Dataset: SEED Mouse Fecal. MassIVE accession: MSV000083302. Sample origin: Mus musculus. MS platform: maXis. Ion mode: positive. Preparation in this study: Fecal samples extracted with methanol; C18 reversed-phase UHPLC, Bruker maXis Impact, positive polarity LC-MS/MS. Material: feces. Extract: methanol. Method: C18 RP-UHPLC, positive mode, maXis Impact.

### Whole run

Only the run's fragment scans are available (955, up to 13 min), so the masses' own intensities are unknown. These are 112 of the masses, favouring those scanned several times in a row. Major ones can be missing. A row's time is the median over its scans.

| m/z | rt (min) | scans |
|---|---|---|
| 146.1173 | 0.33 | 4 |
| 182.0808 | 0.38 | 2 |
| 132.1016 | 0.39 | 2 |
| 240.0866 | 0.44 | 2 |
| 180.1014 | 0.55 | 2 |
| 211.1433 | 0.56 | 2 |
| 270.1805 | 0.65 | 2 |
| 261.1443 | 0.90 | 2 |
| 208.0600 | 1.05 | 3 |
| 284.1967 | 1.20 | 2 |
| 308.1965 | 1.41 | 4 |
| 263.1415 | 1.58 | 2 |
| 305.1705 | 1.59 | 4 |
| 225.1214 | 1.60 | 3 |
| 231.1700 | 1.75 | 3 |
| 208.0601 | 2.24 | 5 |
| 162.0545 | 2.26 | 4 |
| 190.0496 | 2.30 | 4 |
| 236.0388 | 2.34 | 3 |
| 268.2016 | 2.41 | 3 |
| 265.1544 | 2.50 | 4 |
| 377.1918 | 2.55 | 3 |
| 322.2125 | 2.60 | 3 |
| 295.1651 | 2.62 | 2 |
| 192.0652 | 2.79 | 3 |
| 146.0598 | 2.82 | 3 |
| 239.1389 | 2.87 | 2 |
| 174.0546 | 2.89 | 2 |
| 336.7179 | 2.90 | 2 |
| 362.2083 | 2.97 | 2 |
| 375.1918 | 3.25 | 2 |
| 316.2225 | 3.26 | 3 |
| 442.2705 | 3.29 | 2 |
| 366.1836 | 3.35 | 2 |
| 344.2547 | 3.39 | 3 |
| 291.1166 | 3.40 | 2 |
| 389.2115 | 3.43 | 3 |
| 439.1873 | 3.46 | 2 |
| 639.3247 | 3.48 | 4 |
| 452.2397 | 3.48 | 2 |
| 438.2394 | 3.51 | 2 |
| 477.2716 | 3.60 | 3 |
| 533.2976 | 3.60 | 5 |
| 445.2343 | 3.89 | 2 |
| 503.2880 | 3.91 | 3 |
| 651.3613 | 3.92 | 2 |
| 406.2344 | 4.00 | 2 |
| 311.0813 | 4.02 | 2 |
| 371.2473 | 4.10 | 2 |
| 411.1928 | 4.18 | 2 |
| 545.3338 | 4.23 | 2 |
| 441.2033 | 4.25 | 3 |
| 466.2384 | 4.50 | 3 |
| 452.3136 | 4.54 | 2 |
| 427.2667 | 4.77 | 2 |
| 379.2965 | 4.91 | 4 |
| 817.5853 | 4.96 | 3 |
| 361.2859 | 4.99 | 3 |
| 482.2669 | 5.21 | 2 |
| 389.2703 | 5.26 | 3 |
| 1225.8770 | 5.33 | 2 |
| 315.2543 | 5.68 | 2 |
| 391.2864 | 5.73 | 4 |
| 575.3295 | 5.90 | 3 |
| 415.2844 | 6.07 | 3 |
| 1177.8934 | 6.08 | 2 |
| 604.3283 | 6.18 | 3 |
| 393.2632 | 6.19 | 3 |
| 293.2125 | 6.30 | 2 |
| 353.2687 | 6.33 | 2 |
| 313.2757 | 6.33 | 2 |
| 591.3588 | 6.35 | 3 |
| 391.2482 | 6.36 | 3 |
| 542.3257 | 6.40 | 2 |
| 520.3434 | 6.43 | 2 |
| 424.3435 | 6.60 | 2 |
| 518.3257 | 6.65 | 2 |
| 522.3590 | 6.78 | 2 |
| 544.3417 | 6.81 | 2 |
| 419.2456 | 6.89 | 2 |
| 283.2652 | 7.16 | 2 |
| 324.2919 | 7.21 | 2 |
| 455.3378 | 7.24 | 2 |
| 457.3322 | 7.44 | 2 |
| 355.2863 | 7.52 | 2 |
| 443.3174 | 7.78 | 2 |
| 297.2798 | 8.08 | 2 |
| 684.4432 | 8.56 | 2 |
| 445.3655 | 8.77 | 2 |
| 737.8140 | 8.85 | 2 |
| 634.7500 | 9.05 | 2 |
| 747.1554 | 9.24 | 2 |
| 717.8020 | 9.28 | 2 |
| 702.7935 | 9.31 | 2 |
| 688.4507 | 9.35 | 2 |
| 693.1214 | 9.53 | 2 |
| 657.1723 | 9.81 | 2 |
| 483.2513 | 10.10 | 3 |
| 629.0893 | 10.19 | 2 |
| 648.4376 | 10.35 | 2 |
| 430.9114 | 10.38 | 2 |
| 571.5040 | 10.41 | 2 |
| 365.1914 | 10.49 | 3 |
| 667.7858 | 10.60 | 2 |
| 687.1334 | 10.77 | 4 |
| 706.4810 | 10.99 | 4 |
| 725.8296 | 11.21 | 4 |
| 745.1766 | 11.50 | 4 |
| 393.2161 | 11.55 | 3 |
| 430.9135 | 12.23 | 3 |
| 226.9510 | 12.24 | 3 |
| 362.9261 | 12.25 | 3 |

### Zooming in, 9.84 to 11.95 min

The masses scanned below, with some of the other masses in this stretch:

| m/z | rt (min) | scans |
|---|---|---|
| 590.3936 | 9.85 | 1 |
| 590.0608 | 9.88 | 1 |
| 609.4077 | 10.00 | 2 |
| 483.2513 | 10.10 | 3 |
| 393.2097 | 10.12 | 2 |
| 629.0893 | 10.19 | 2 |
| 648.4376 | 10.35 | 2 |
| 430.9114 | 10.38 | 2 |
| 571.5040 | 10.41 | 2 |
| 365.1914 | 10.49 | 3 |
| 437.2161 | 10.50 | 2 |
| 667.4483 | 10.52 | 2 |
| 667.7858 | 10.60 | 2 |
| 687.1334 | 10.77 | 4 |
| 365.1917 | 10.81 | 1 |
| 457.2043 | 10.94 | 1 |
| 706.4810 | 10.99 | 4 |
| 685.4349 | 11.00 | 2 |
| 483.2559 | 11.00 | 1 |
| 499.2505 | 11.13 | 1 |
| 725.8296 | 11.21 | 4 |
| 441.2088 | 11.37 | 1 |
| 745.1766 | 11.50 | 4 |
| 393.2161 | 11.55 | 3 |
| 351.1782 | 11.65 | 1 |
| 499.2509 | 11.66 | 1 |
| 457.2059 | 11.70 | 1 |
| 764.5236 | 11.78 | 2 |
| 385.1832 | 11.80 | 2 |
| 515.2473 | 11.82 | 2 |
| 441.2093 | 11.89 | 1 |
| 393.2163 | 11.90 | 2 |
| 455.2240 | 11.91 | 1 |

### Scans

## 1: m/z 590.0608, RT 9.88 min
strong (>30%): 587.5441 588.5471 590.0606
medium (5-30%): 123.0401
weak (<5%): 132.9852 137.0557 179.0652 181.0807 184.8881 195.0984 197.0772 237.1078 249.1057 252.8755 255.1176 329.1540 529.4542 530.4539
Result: Likely inorganic or metal-containing ion. A better scan would help confirm this.

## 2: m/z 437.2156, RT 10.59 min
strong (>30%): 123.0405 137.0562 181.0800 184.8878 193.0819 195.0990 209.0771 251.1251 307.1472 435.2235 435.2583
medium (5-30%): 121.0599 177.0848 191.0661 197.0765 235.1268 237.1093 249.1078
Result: Best ion formula, uncertain: C21H34NaO8+. This ion alone may not settle the call.

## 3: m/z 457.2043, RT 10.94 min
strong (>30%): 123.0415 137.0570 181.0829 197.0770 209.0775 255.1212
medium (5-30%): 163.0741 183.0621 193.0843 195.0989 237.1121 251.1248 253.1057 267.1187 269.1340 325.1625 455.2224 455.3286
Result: Best ion formula, uncertain: C20H34NaO10+. This spectrum alone may not be enough to confirm it.
Assigned peaks:
- 325.1625 = C15H26NaO6+
- 269.1340 = C12H22NaO5+
- 267.1187 = C12H20NaO5+
- 251.1248 = C12H20NaO4+
- 209.0775 = C9H14NaO4+
- 197.0770 = C8H14NaO4+
- 195.0989 = C9H16NaO3+
- 193.0843 = C9H14NaO3+
- 183.0621 = C7H12NaO4+
- 181.0829 = C8H14NaO3+
- 137.0570 = C6H10NaO2+
- 123.0415 = C5H8NaO2+

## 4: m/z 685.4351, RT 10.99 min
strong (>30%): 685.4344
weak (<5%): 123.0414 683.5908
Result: The ion is C42H63NaO4P+. This ion alone may not settle the call.

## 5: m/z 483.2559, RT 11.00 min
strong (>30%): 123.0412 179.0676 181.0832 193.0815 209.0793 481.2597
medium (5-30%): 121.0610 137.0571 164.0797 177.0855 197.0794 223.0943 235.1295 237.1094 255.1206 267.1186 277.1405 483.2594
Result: Best ion formula, uncertain: C23H40NaO9+. A better scan would help confirm this.
Assigned peaks:
- 483.2594 = C23H40NaO9+ precursor
- 277.1405 = C14H22NaO4+
- 267.1186 = C12H20NaO5+
- 255.1206 = C11H20NaO5+
- 237.1094 = C11H18NaO4+
- 235.1295 = C12H20NaO3+
- 223.0943 = C10H16NaO4+
- 181.0832 = C8H14NaO3+
- 179.0676 = C8H12NaO3+
- 137.0571 = C6H10NaO2+
- 123.0412 = C5H8NaO2+

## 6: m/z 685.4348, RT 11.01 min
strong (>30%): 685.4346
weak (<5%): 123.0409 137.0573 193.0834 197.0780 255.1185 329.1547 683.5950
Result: Best ion formula, uncertain: C42H63NaO4P+. This ion alone may not settle the call.

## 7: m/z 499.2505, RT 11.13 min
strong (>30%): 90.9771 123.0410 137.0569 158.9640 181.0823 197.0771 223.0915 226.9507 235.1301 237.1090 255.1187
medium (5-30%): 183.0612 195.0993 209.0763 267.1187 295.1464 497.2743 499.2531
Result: Best ion formula, uncertain: C23H40NaO10+.
Assigned peaks:
- 499.2531 = C23H40NaO10+ precursor
- 237.1090 = C11H18NaO4+
- 235.1301 = C12H20NaO3+
- 197.0771 = C8H14NaO4+
- 195.0993 = C9H16NaO3+
- 181.0823 = C8H14NaO3+
- 137.0569 = C6H10NaO2+
- 123.0410 = C5H8NaO2+

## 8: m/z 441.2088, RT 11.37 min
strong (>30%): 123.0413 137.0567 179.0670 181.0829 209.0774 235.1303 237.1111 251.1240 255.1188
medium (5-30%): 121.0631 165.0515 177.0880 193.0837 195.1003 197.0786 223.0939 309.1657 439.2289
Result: Likely formula C20H34O9 ([M+Na]+, ion C20H34NaO9+). A better scan would help confirm this.
Assigned peaks:
- 309.1657 = C15H26NaO5+
- 255.1188 = C11H20NaO5+
- 251.1240 = C12H20NaO4+
- 235.1303 = C12H20NaO3+
- 223.0939 = C10H16NaO4+
- 209.0774 = C9H14NaO4+
- 197.0786 = C8H14NaO4+
- 193.0837 = C9H14NaO3+
- 181.0829 = C8H14NaO3+
- 179.0670 = C8H12NaO3+
- 177.0880 = C9H14NaO2+
- 165.0515 = C7H10NaO3+
- 137.0567 = C6H10NaO2+
- 123.0413 = C5H8NaO2+
- 121.0631 = C6H10NaO+

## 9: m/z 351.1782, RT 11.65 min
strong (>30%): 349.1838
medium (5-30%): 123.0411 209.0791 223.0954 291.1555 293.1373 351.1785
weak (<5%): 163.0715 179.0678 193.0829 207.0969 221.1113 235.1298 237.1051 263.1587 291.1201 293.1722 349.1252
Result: Best ion formula, uncertain: C17H28NaO6+. This spectrum alone may not be enough to confirm it. Much of the strong signal is not assigned to this ion.

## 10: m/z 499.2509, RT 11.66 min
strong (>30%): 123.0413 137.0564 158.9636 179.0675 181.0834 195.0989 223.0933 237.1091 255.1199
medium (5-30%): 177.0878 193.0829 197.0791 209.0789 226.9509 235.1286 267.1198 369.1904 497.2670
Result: Best ion formula, uncertain: C23H40NaO10+.
Assigned peaks:
- 237.1091 = C11H18NaO4+
- 223.0933 = C10H16NaO4+
- 209.0789 = C9H14NaO4+
- 197.0791 = C8H14NaO4+
- 195.0989 = C9H16NaO3+
- 193.0829 = C9H14NaO3+
- 181.0834 = C8H14NaO3+
- 179.0675 = C8H12NaO3+
- 177.0878 = C9H14NaO2+
- 137.0564 = C6H10NaO2+
- 123.0413 = C5H8NaO2+

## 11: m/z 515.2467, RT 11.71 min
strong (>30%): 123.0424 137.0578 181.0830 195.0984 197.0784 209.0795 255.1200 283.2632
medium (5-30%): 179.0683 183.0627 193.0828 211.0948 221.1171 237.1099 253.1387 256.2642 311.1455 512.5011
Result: Best ion formula, uncertain: C21H35N6O9+. This spectrum alone may not be enough to confirm it.
Assigned peaks:
- 253.1387 = C9H21N2O6+

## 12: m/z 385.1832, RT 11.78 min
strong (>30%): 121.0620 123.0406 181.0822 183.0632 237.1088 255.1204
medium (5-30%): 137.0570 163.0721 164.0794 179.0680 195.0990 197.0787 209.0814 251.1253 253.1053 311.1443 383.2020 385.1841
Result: Best ion formula, uncertain: C17H30NaO8+.
Assigned peaks:
- 385.1841 = C17H30NaO8+ precursor
- 311.1443 = C14H24NaO6+ (loss of C3H6O2)
- 255.1204 = C11H20NaO5+
- 253.1053 = C11H18NaO5+
- 251.1253 = C12H20NaO4+
- 237.1088 = C11H18NaO4+
- 197.0787 = C8H14NaO4+
- 195.0990 = C9H16NaO3+
- 183.0632 = C7H12NaO4+
- 181.0822 = C8H14NaO3+
- 179.0680 = C8H12NaO3+
- 163.0721 = C8H12NaO2+
- 137.0570 = C6H10NaO2+
- 123.0406 = C5H8NaO2+
- 121.0620 = C6H10NaO+

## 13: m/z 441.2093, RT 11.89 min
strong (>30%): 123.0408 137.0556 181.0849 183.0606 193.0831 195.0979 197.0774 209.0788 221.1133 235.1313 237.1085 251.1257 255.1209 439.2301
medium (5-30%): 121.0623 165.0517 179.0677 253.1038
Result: Likely formula C20H34O9 ([M+Na]+, ion C20H34NaO9+). A better scan would help confirm this.
Assigned peaks:
- 253.1038 = C11H18NaO5+
- 251.1257 = C12H20NaO4+
- 237.1085 = C11H18NaO4+
- 221.1133 = C11H18NaO3+
- 209.0788 = C9H14NaO4+
- 197.0774 = C8H14NaO4+
- 195.0979 = C9H16NaO3+
- 193.0831 = C9H14NaO3+
- 179.0677 = C8H12NaO3+
- 165.0517 = C7H10NaO3+
- 123.0408 = C5H8NaO2+
- 121.0623 = C6H10NaO+

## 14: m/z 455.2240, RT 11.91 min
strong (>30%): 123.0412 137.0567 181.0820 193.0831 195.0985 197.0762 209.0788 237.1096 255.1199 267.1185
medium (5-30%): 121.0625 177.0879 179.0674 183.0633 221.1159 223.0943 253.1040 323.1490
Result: Best ion formula, uncertain: C21H36NaO9+. A better scan would help confirm this.
Assigned peaks:
- 323.1490 = C15H24NaO6+
- 267.1185 = C12H20NaO5+
- 255.1199 = C11H20NaO5+
- 253.1040 = C11H18NaO5+
- 237.1096 = C11H18NaO4+
- 223.0943 = C10H16NaO4+
- 209.0788 = C9H14NaO4+
- 195.0985 = C9H16NaO3+
- 193.0831 = C9H14NaO3+
- 183.0633 = C7H12NaO4+
- 179.0674 = C8H12NaO3+
- 177.0879 = C9H14NaO2+
- 137.0567 = C6H10NaO2+
- 123.0412 = C5H8NaO2+
- 121.0625 = C6H10NaO+

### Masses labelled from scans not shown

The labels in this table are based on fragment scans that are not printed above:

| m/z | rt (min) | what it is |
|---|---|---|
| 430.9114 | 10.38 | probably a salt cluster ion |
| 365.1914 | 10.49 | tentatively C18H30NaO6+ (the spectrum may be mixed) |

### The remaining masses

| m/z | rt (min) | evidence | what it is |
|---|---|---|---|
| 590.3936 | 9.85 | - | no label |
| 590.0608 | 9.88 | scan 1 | probably an inorganic or metal-containing ion |
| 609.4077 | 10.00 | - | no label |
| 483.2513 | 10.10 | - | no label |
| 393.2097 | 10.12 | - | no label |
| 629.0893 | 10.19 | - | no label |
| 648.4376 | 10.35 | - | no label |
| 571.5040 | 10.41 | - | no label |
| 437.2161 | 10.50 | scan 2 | tentatively C21H34NaO8+ |
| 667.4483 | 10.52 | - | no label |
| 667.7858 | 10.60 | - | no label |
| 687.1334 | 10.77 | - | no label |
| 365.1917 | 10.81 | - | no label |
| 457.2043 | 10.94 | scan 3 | tentatively C20H34NaO10+ |
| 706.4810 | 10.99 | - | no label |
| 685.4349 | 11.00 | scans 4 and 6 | probably C42H63NaO4P+ |
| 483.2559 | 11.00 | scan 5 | tentatively C23H40NaO9+ |
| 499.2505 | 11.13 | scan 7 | tentatively C23H40NaO10+ |
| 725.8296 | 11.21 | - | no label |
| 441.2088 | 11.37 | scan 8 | probably C20H34O9 [M+Na]+ |
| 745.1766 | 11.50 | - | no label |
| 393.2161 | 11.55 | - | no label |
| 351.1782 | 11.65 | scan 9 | tentatively C17H28NaO6+ (the spectrum may be mixed) |
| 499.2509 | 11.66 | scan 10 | tentatively C23H40NaO10+ |
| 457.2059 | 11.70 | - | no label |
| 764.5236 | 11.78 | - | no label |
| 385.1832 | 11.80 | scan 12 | tentatively C17H30NaO8+ |
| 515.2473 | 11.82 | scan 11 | tentatively C21H35N6O9+ |
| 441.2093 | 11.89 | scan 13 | probably C20H34O9 [M+Na]+ |
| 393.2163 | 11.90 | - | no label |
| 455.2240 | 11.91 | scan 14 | tentatively C21H36NaO9+ |